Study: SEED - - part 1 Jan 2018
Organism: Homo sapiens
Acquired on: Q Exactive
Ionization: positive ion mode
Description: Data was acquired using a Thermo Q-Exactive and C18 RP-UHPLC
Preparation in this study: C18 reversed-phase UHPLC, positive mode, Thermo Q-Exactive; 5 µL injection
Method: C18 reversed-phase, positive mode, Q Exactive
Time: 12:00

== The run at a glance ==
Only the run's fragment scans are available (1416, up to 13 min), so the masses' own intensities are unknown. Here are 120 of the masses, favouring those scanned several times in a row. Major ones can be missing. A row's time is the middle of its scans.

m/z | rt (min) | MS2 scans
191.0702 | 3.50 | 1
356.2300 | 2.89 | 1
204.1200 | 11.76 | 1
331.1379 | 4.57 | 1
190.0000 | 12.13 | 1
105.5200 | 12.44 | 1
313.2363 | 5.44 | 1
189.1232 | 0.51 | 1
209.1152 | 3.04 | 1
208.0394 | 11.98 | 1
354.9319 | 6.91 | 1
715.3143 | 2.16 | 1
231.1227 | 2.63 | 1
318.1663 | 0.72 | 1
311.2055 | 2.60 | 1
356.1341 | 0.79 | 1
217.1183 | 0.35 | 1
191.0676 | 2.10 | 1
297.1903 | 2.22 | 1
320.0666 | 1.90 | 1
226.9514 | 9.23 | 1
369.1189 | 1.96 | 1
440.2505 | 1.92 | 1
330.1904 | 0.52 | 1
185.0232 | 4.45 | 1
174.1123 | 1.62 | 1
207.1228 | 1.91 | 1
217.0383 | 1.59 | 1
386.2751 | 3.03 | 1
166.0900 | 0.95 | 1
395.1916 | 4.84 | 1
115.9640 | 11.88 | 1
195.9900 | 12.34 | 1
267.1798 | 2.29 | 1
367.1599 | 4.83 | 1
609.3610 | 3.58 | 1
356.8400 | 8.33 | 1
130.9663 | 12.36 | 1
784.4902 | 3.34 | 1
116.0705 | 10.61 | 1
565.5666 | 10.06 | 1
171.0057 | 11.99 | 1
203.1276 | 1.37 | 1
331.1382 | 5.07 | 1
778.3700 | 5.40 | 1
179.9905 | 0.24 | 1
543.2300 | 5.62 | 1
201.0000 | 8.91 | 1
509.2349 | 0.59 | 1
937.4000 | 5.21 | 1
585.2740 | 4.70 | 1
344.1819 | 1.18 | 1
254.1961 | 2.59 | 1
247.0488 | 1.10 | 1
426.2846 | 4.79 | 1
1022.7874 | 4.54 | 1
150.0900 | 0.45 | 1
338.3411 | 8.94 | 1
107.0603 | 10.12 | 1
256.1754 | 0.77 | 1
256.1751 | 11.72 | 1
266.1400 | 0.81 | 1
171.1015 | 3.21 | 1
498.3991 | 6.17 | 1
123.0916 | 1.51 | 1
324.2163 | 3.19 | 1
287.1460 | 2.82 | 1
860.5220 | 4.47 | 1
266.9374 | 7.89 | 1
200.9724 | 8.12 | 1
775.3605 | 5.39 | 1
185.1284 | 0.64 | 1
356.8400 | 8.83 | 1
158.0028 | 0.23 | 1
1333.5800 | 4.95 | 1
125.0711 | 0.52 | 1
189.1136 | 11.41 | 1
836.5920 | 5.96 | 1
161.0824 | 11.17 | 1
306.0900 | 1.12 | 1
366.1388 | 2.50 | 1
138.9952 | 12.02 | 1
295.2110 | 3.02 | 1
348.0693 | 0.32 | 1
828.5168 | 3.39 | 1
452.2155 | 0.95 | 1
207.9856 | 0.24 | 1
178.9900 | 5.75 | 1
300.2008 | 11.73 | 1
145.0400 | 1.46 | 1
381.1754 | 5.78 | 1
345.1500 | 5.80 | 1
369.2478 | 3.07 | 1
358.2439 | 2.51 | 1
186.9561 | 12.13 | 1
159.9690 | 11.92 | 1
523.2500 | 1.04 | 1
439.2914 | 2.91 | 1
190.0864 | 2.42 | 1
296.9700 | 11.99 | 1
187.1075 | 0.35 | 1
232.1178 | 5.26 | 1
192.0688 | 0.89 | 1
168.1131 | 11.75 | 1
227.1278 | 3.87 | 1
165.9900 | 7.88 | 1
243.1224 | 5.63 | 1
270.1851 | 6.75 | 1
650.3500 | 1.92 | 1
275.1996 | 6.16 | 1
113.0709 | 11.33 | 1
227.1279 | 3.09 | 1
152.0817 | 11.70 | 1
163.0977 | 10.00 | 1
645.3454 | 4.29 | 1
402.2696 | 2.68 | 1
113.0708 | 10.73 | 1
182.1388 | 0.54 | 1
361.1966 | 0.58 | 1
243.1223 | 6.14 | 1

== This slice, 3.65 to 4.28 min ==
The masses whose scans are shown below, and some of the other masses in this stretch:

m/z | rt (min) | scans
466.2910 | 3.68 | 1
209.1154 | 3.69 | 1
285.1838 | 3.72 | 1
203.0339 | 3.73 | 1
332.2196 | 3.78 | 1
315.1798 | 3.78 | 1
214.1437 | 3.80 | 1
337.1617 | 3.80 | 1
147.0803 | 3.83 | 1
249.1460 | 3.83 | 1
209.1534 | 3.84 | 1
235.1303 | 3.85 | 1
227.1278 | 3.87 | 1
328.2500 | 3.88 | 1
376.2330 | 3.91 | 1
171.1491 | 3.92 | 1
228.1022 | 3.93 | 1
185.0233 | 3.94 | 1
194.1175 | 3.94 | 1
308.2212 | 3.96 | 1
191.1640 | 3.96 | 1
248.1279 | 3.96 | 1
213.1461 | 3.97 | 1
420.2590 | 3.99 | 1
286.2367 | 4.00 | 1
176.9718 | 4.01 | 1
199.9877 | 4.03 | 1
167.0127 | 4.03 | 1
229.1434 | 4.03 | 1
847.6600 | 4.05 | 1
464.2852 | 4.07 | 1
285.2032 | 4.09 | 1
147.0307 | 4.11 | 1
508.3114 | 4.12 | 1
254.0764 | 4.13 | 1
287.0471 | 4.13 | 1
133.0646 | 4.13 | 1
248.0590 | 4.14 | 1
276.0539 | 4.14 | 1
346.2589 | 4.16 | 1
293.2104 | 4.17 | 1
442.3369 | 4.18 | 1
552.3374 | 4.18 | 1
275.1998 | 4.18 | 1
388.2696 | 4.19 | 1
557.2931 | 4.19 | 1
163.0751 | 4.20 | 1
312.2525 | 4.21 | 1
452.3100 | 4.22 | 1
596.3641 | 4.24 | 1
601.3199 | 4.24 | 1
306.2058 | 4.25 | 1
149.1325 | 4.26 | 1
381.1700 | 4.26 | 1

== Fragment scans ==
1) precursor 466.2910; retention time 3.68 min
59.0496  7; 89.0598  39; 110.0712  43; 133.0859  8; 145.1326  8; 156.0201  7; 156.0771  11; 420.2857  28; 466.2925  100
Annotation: Tentative composition C24H40N3O6+. (p = 0.74).
Annotated peaks:
466.2925 = C24H40N3O6+ (precursor)
420.2857 = C23H38N3O4+ loss of CH2O2
156.0771 = C6H10N3O2+
145.1326 = C7H17N2O+
110.0712 = C5H8N3+
59.0496 = C3H7O+

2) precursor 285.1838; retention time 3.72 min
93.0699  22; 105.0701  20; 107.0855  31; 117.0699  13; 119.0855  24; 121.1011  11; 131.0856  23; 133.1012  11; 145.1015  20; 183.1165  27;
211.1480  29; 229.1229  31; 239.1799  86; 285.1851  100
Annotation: Composition C19H25O2+; not identified further. (p = 1.00).
Annotated peaks:
285.1851 = C19H25O2+ (precursor)
239.1799 = C18H23+ loss of CH2O2
229.1229 = C15H17O2+ loss of C4H8
211.1480 = C16H19+ loss of C3H6O2
183.1165 = C14H15+
145.1015 = C11H13+
133.1012 = C10H13+
131.0856 = C10H11+
121.1011 = C9H13+
119.0855 = C9H11+
117.0699 = C9H9+
107.0855 = C8H11+
105.0701 = C8H9+
93.0699 = C7H9+

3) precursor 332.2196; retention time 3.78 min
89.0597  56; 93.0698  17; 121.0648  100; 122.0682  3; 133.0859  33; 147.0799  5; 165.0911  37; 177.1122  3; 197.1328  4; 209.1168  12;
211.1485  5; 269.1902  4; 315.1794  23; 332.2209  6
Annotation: Tentative composition C18H31NNaO3+. Another ion of the same compound would help confirm this. (p = 0.82).
Annotated peaks:
332.2209 = C18H31NNaO3+ (precursor)
211.1485 = C16H19+
209.1168 = C12H17O3+
165.0911 = C10H13O2+
147.0799 = C10H11O+
121.0648 = C8H9O+
93.0698 = C7H9+

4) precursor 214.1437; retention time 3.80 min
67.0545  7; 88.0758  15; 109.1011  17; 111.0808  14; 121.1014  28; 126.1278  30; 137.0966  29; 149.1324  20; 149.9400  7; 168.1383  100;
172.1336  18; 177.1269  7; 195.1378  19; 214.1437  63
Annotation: Likely formula C11H19NO3 ([M+H]+, ion C11H20NO3+). (p = 0.93). Likely class: Carboxylic acids and derivatives.
Annotated peaks:
214.1437 = C11H20NO3+ (precursor)
172.1336 = C9H18NO2+ loss of C2H2O
168.1383 = C10H18NO+ loss of CH2O2
137.0966 = C9H13O+ loss of C2H7NO2
126.1278 = C8H16N+ loss of C3H4O3
121.1014 = C9H13+ loss of C2H7NO3
111.0808 = C7H11O+
109.1011 = C8H13+
88.0758 = C4H10NO+
67.0545 = C5H7+

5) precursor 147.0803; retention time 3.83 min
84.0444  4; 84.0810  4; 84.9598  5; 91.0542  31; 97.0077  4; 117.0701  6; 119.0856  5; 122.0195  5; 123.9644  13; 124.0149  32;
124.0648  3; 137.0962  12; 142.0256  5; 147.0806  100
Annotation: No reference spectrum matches. No confident formula. Precursor loses CO to 119.0856, CH2O to 117.0701. Low-mass fragments fit 119.0856 C9H11+, 117.0701 C9H9+, 91.0542 C7H7+, 84.0810 C5H10N+. Often a marker: 91.0542 (benzyl or tropylium); isomers are possible.

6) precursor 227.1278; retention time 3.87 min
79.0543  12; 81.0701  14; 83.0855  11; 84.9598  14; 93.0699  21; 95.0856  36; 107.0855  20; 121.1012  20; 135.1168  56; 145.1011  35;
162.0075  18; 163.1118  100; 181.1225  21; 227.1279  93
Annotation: Likely formula C12H18O4 ([M+H]+, ion C12H19O4+). (p = 0.90).
Annotated peaks:
227.1279 = C12H19O4+ (precursor)
181.1225 = C11H17O2+ loss of CH2O2
163.1118 = C11H15O+ loss of CH2O2 + H2O
145.1011 = C11H13+
135.1168 = C10H15+ loss of C2H4O4
121.1012 = C9H13+
107.0855 = C8H11+
95.0856 = C7H11+
93.0699 = C7H9+
83.0855 = C6H11+
81.0701 = C6H9+
79.0543 = C6H7+

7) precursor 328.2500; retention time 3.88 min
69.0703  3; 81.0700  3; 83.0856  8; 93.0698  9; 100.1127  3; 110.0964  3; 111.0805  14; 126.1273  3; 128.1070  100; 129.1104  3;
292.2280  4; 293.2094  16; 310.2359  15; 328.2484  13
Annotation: Composition C18H34NO4+; not identified further. (p = 0.97).
Annotated peaks:
328.2484 = C18H34NO4+ (precursor)
128.1070 = C7H14NO+
111.0805 = C7H11O+
93.0698 = C7H9+
83.0856 = C6H11+

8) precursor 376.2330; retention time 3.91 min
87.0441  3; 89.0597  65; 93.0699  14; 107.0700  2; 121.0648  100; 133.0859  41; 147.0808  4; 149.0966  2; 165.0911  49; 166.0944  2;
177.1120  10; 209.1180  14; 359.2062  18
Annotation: [M+NH4]+ of C18H30O7, probably OCCOCCOCCOCCOCCOCCOc1ccccc1. (p = 0.78). Likely class: Phenol ethers.
Ranked candidates for C18H30O7 [M+NH4]+:
0.78 OCCOCCOCCOCCOCCOCCOc1ccccc1
0.22 none of these
Annotated peaks:
359.2062 = C18H31O7+ loss of NH3
177.1120 = C8H17O4+ (*CCOCCOCCOCCO)
165.0911 = C10H13O2+ (*CCOCCOc1ccccc1)
133.0859 = C6H13O3+ (*CCOCCOCCO)
121.0648 = C8H9O+ (*CCOc1ccccc1)
93.0699 = C7H9+
89.0597 = C4H9O2+ (*CCOCCO)

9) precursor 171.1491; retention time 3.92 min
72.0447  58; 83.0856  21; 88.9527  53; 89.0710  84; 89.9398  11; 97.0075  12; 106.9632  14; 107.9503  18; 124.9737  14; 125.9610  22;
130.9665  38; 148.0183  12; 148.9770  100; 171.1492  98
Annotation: Composition C9H19N2O+; not identified further. Some main peaks are unassigned, so the spectrum may be mixed.

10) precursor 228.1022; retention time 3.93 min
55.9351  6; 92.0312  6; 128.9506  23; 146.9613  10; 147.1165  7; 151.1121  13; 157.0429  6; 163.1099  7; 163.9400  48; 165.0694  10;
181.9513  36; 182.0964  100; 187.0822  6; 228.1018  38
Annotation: Tentative composition C14H14NO2+. The call may need more than this one scan.

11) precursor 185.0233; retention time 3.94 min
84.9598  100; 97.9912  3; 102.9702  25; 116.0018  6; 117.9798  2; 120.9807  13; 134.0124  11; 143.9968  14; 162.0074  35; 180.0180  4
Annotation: Probably not a sample metabolite as such: calcium adduct ion, CaC5H9N2O3+. (p = 0.93)

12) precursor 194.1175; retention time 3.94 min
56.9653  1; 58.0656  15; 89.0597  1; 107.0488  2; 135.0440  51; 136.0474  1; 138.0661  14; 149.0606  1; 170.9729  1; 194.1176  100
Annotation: Tentatively (4-carboxyphenyl)methyl-trimethylazanium, C[N+](C)(C)Cc1ccc(C(=O)O)cc1 (C11H16NO2, [M]+). (p = 0.56).
Ranked candidates for C11H16NO2 [M]+:
0.56 (4-carboxyphenyl)methyl-trimethylazanium, C[N+](C)(C)Cc1ccc(C(=O)O)cc1
0.06 (3-carboxyphenyl)methyl-trimethylazanium, C[N+](C)(C)Cc1cccc(C(=O)O)c1
0.38 none of these
Annotated peaks:
194.1176 = C11H16NO2+ (precursor)
135.0440 = C8H7O2+ loss of C3H9N
58.0656 = C3H8N+

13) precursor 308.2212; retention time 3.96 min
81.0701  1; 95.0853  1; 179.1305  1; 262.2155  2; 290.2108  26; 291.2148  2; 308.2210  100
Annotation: Likely formula C18H29NO3 ([M+H]+, ion C18H30NO3+). (p = 0.99).
Ranked candidates for C18H29NO3 [M+H]+:
0.06 1-hydroxy-12-(5-hydroxy-6-methylpyridin-2-yl)dodecan-6-one, Cc1nc(CCCCCCC(=O)CCCCCO)ccc1O
0.04 12-(4-hydroxyanilino)dodecanoic acid, O=C(O)CCCCCCCCCCCNc1ccc(O)cc1
0.03 O=C(O)CC1(CN2CC3(CCCCC3)CC2=O)CCCCC1
0.87 none of these
Annotated peaks:
308.2210 = C18H30NO3+ (precursor)
290.2108 = C18H28NO2+ loss of H2O
262.2155 = C17H28NO+ loss of CH2O2

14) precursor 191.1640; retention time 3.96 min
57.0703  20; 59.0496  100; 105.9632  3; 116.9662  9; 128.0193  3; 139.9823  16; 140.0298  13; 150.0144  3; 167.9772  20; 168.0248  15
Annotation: Likely formula C10H22O3 ([M+H]+, ion C10H23O3+). (p = 0.98). Likely class: Organooxygen compounds.
Ranked candidates for C10H22O3 [M+H]+:
0.21 1-(1-butoxypropan-2-yloxy)propan-2-ol, CCCCOCC(C)OCC(C)O
0.05 3-(3-butoxypropoxy)propan-1-ol, CCCCOCCCOCCCO (in silico)
0.04 2-(2-butoxypropoxy)propan-1-ol, CCCCOC(C)COC(C)CO
0.70 none of these
Annotated peaks:
59.0496 = C3H7O+
57.0703 = C4H9+

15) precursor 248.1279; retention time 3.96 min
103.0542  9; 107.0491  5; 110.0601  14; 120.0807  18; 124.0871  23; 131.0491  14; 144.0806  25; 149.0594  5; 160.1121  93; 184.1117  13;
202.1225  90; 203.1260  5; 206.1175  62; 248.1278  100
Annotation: Likely formula C14H17NO3 ([M+H]+, ion C14H18NO3+). (p = 0.99). Likely class: Carboxylic acids and derivatives.
Ranked candidates for C14H17NO3 [M+H]+:
0.44 2-(4-oxopent-2-en-2-ylamino)-3-phenylpropanoic acid, CC(=O)C=C(C)NC(Cc1ccccc1)C(=O)O
0.56 none of these
Annotated peaks:
248.1278 = C14H18NO3+ (precursor)
206.1175 = C12H16NO2+ loss of C2H2O
202.1225 = C13H16NO+ loss of CH2O2
184.1117 = C13H14N+ loss of CH2O2 + H2O
160.1121 = C11H14N+ loss of C3H4O3
149.0594 = C9H9O2+ loss of C5H9NO
144.0806 = C10H10N+
131.0491 = C9H7O+
120.0807 = C8H10N+
110.0601 = C6H8NO+
107.0491 = C7H7O+
103.0542 = C8H7+

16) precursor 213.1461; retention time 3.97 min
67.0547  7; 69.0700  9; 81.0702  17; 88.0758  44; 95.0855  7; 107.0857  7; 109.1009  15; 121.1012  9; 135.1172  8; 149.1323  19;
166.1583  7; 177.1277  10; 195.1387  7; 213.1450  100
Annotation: Appears at about the same time as scan 14, and the two masses fit one molecule, C10H22O3, as [M+H]+ there and [M+Na]+ here. That would make the ion C10H22NaO3+.

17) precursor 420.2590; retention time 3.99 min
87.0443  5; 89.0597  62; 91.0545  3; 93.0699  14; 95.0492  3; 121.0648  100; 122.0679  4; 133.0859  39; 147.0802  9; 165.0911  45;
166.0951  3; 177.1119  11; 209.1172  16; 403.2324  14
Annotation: [M+NH4]+ of C20H34O8, probably OCCOCCOCCOCCOCCOCCOCCOc1ccccc1. (p = 0.78). Likely class: Phenol ethers.
Ranked candidates for C20H34O8 [M+NH4]+:
0.78 OCCOCCOCCOCCOCCOCCOCCOc1ccccc1
0.22 none of these
Annotated peaks:
403.2324 = C20H35O8+ loss of NH3
209.1172 = C12H17O3+ (*CCOCCOCCOc1ccccc1)
177.1119 = C8H17O4+ (*CCOCCOCCOCCO)
165.0911 = C10H13O2+ (*CCOCCOc1ccccc1)
147.0802 = C10H11O+
133.0859 = C6H13O3+ (*CCOCCOCCO)
121.0648 = C8H9O+ (*CCOc1ccccc1)
93.0699 = C7H9+
89.0597 = C4H9O2+ (*CCOCCO)
87.0443 = C4H7O2+

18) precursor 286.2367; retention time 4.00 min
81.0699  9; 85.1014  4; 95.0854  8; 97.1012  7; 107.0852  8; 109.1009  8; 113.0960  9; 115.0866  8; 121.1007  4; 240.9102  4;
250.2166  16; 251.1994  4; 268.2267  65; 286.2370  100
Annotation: Tentative composition C16H32NO3+. (p = 0.76).
Annotated peaks:
286.2370 = C16H32NO3+ (precursor)
268.2267 = C16H30NO2+ loss of H2O
251.1994 = C16H27O2+ loss of H2O + NH3
250.2166 = C16H28NO+ loss of 2 H2O
121.1007 = C9H13+
113.0960 = C7H13O+
109.1009 = C8H13+
107.0852 = C8H11+
97.1012 = C7H13+
95.0854 = C7H11+
85.1014 = C6H13+
81.0699 = C6H9+

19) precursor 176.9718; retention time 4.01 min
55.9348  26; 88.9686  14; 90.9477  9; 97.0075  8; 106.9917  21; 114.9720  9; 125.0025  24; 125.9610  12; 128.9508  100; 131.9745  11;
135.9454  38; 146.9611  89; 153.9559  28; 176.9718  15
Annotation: Likely inorganic or metal-containing ion. (p = 0.80)

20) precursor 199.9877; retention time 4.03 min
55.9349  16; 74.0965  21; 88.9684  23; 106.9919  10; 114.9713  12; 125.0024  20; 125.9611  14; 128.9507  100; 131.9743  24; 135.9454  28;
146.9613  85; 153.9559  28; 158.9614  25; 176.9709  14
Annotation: Likely inorganic or metal-containing ion. (p = 0.80)

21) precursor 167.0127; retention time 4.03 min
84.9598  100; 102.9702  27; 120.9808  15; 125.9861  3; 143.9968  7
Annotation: Likely inorganic or metal-containing ion. (p = 0.80)

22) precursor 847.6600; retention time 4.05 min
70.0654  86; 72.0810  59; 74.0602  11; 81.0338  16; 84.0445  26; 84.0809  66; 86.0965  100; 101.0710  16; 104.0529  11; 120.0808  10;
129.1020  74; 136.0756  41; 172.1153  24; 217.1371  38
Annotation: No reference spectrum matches. No confident formula. Low-mass fragments fit 136.0756 C8H10NO+, 120.0808 C8H10N+, 101.0710 C4H9N2O+, 86.0965 C5H12N+, 84.0809 C5H10N+, 84.0445 C4H6NO+, 81.0338 C5H5O+, 74.0602 C3H8NO+, 72.0810 C4H10N+, 70.0654 C4H8N+. Often a marker: 136.0756 (tyrosine immonium), 86.0965 (leucine or isoleucine immonium), 84.0809 (lysine or pipecolate immonium); isomers are possible.

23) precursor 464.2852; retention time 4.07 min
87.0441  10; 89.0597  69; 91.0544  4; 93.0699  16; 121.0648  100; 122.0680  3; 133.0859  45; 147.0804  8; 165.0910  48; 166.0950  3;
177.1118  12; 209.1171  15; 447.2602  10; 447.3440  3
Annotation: Tentatively OCCOCCOCCOCCOCCOCCOCCOCCOc1ccccc1 (C22H38O9, [M+NH4]+). (p = 0.68). Likely class: Phenol ethers.
Ranked candidates for C22H38O9 [M+NH4]+:
0.68 OCCOCCOCCOCCOCCOCCOCCOCCOc1ccccc1
0.32 none of these
Annotated peaks:
447.2602 = C22H39O9+ loss of NH3
209.1171 = C12H17O3+
177.1118 = C8H17O4+
165.0910 = C10H13O2+
147.0804 = C10H11O+
133.0859 = C6H13O3+
121.0648 = C8H9O+
93.0699 = C7H9+
89.0597 = C4H9O2+
87.0441 = C4H7O2+

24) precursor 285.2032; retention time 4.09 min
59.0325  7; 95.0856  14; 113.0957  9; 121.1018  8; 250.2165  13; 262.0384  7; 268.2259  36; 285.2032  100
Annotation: Composition C14H30NaO4+; not identified further. Another ion of the same compound would help confirm this.

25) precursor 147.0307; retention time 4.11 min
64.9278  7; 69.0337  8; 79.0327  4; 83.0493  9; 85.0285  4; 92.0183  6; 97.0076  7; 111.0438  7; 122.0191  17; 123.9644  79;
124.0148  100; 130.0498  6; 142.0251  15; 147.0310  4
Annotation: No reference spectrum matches. No confident formula. Low-mass fragments fit 83.0493 C5H7O+, 69.0337 C4H5O+.

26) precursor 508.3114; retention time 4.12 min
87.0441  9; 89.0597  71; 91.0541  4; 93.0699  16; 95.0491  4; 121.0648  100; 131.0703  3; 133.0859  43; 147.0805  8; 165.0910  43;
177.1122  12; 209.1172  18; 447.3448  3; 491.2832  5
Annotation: [M+NH4]+ of C24H42O10, probably OCCOCCOCCOCCOCCOCCOCCOCCOCCOc1ccccc1. (p = 0.76). Likely class: Phenol ethers.
Ranked candidates for C24H42O10 [M+NH4]+:
0.76 OCCOCCOCCOCCOCCOCCOCCOCCOCCOc1ccccc1
0.24 none of these
Annotated peaks:
491.2832 = C24H43O10+ loss of NH3
209.1172 = C12H17O3+ (*CCOCCOCCOc1ccccc1)
177.1122 = C8H17O4+ (*CCOCCOCCOCCO)
165.0910 = C10H13O2+ (*CCOCCOc1ccccc1)
147.0805 = C10H11O+
133.0859 = C6H13O3+ (*CCOCCOCCO)
121.0648 = C8H9O+ (*CCOc1ccccc1)
93.0699 = C7H9+
91.0541 = C7H7+
89.0597 = C4H9O2+ (*CCOCCO)
87.0441 = C4H7O2+

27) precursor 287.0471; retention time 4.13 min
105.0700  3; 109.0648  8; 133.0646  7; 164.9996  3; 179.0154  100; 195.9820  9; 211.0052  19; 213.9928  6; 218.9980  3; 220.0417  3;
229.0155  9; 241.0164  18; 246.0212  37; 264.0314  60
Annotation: Probably not a sample metabolite as such: iron adduct ion, FeC13H15N2O2+. (p = 0.63)

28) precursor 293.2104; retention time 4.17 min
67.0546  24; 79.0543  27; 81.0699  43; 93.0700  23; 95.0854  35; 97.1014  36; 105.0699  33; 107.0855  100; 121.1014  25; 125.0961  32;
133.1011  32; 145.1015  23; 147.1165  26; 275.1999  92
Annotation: Composition C18H29O3+; not identified further. (p = 1.00). Likely class: Fatty Acyls.
Annotated peaks:
275.1999 = C18H27O2+ loss of H2O
147.1165 = C11H15+
145.1015 = C11H13+
133.1011 = C10H13+
125.0961 = C8H13O+
121.1014 = C9H13+
107.0855 = C8H11+
105.0699 = C8H9+
97.1014 = C7H13+
95.0854 = C7H11+
93.0700 = C7H9+
81.0699 = C6H9+
79.0543 = C6H7+
67.0546 = C5H7+

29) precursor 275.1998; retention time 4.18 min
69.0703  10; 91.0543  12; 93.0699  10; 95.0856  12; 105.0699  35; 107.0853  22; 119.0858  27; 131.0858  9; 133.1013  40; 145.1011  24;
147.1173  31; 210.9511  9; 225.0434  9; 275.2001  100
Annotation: Composition C18H27O2+; not identified further. (p = 1.00). Likely class: Fatty Acyls.
Annotated peaks:
275.2001 = C18H27O2+ (precursor)
147.1173 = C11H15+
145.1011 = C11H13+
133.1013 = C10H13+
131.0858 = C10H11+
119.0858 = C9H11+
107.0853 = C8H11+
105.0699 = C8H9+
95.0856 = C7H11+
93.0699 = C7H9+
91.0543 = C7H7+
69.0703 = C5H9+

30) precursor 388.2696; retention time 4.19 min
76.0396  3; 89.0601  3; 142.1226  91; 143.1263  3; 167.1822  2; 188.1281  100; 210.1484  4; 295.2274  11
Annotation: Precursor ion composition C20H38NO6+; no structure assigned.
Annotated peaks:
295.2274 = C18H31O3+ loss of C2H7NO3
210.1484 = C12H20NO2+
188.1281 = C9H18NO3+
142.1226 = C8H16NO+

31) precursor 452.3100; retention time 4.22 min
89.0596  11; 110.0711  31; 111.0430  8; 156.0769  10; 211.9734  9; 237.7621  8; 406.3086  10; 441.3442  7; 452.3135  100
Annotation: Likely formula C24H41N3O5 ([M+H]+, ion C24H42N3O5+). A better scan would help confirm this. (p = 0.75).
Ranked candidates for C24H41N3O5 [M+H]+:
0.09 O=C(O)CCCCCCCCCCCCCCCCC(=O)NC(Cc1cnc[nH]1)C(=O)O (in silico)
0.03 O=C(CCCCCCCC1OC1CCCCCCCCO)NC(Cc1cnc[nH]1)C(=O)O (in silico)
0.88 none of these
Annotated peaks:
452.3135 = C24H42N3O5+ (precursor)
156.0769 = C6H10N3O2+
111.0430 = C4H5N3O+•
110.0711 = C5H8N3+

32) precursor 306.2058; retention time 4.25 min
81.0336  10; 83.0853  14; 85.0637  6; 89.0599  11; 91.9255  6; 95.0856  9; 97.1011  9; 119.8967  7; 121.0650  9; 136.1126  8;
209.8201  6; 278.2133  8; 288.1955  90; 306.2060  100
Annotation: Composition C18H28NO3+; not identified further. (p = 0.98).
Annotated peaks:
306.2060 = C18H28NO3+ (precursor)
288.1955 = C18H26NO2+ loss of H2O
136.1126 = C9H14N+
121.0650 = C8H9O+
97.1011 = C7H13+
95.0856 = C7H11+
83.0853 = C6H11+
81.0336 = C5H5O+

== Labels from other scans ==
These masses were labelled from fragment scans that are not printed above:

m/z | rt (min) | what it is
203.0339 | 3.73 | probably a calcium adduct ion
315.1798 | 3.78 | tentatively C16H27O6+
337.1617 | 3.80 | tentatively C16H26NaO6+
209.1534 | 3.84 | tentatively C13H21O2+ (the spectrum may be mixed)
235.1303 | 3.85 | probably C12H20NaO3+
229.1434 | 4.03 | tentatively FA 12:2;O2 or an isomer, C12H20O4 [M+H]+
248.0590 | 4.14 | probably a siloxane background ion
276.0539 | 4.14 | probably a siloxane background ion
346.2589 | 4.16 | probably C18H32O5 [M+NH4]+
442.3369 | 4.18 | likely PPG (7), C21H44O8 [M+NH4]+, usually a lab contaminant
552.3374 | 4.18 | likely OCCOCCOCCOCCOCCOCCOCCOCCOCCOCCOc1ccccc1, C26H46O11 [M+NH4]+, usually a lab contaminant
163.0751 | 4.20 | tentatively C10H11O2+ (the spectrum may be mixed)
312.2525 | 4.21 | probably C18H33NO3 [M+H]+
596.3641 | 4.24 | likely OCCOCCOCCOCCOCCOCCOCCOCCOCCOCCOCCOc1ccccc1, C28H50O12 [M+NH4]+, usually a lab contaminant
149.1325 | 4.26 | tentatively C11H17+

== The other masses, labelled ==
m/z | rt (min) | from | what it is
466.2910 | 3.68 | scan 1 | tentatively C24H40N3O6+
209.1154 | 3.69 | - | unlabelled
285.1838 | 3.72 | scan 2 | C19H25O2+
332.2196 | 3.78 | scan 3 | tentatively C18H31NNaO3+
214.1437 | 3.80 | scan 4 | probably C11H19NO3 [M+H]+
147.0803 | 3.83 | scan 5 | unlabelled
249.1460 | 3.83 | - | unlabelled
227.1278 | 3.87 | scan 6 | probably C12H18O4 [M+H]+
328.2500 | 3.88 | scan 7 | C18H34NO4+
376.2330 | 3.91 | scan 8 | likely OCCOCCOCCOCCOCCOCCOc1ccccc1, C18H30O7 [M+NH4]+, usually a lab contaminant
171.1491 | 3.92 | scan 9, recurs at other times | probably C9H19N2O+ (the spectrum may be mixed) (perhaps background, or a peak's tail)
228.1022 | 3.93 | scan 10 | tentatively C14H14NO2+
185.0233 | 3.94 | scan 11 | probably a calcium adduct ion
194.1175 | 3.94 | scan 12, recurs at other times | tentatively (4-carboxyphenyl)methyl-trimethylazanium, C11H16NO2 [M]+, usually a lab contaminant (perhaps background, or a peak's tail)
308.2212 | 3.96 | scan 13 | probably C18H29NO3 [M+H]+
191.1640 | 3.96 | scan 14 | probably C10H22O3 [M+H]+
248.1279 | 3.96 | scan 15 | probably C14H17NO3 [M+H]+
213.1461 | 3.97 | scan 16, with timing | probably [M+Na]+ of the molecule that gives 191.1640 (C10H22O3)
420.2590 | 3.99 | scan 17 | likely OCCOCCOCCOCCOCCOCCOCCOc1ccccc1, C20H34O8 [M+NH4]+, usually a lab contaminant
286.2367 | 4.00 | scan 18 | tentatively C16H32NO3+
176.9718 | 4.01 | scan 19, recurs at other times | probably an inorganic or metal-containing ion (perhaps background, or a peak's tail)
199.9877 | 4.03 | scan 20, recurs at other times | probably an inorganic or metal-containing ion (perhaps background, or a peak's tail)
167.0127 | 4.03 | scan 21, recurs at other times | probably an inorganic or metal-containing ion (perhaps background, or a peak's tail)
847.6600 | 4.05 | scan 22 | unlabelled
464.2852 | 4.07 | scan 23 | tentatively OCCOCCOCCOCCOCCOCCOCCOCCOc1ccccc1, C22H38O9 [M+NH4]+, usually a lab contaminant
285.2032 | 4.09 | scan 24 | probably C14H30NaO4+
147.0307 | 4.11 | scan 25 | unlabelled
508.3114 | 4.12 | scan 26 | likely OCCOCCOCCOCCOCCOCCOCCOCCOCCOc1ccccc1, C24H42O10 [M+NH4]+, usually a lab contaminant
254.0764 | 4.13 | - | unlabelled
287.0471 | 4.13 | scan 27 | probably an iron adduct ion
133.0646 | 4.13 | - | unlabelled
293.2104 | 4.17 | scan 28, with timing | probably [M+H-2H2O]+ of the molecule that gives 346.2589 (C18H32O5)
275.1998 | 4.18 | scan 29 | C18H27O2+
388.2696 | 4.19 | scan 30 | C20H38NO6+
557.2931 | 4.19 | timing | probably [M+Na]+ of the molecule that gives 552.3374 (likely OCCOCCOCCOCCOCCOCCOCCOCCOCCOCCOc1ccccc1), usually a lab contaminant
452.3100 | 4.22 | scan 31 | probably C24H41N3O5 [M+H]+
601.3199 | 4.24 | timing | probably [M+Na]+ of the molecule that gives 596.3641 (likely OCCOCCOCCOCCOCCOCCOCCOCCOCCOCCOCCOc1ccccc1), usually a lab contaminant
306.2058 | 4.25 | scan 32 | C18H28NO3+
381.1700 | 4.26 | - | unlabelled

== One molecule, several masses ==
- At 3.96 min, 2 masses probably come from one molecule, C10H22O3: 191.1640 [M+H]+ and 213.1461 [M+Na]+.
- At 4.16 min, 2 masses probably come from one molecule, C18H32O5: 346.2589 [M+NH4]+ and 293.2104 [M+H-2H2O]+.
- At 4.18 min, 2 masses probably come from one molecule, likely OCCOCCOCCOCCOCCOCCOCCOCCOCCOCCOc1ccccc1 (C26H46O11), usually a lab contaminant: 552.3374 [M+NH4]+ and 557.2931 [M+Na]+.
- At 4.24 min, 2 masses probably come from one molecule, likely OCCOCCOCCOCCOCCOCCOCCOCCOCCOCCOCCOc1ccccc1 (C28H50O12), usually a lab contaminant: 596.3641 [M+NH4]+ and 601.3199 [M+Na]+.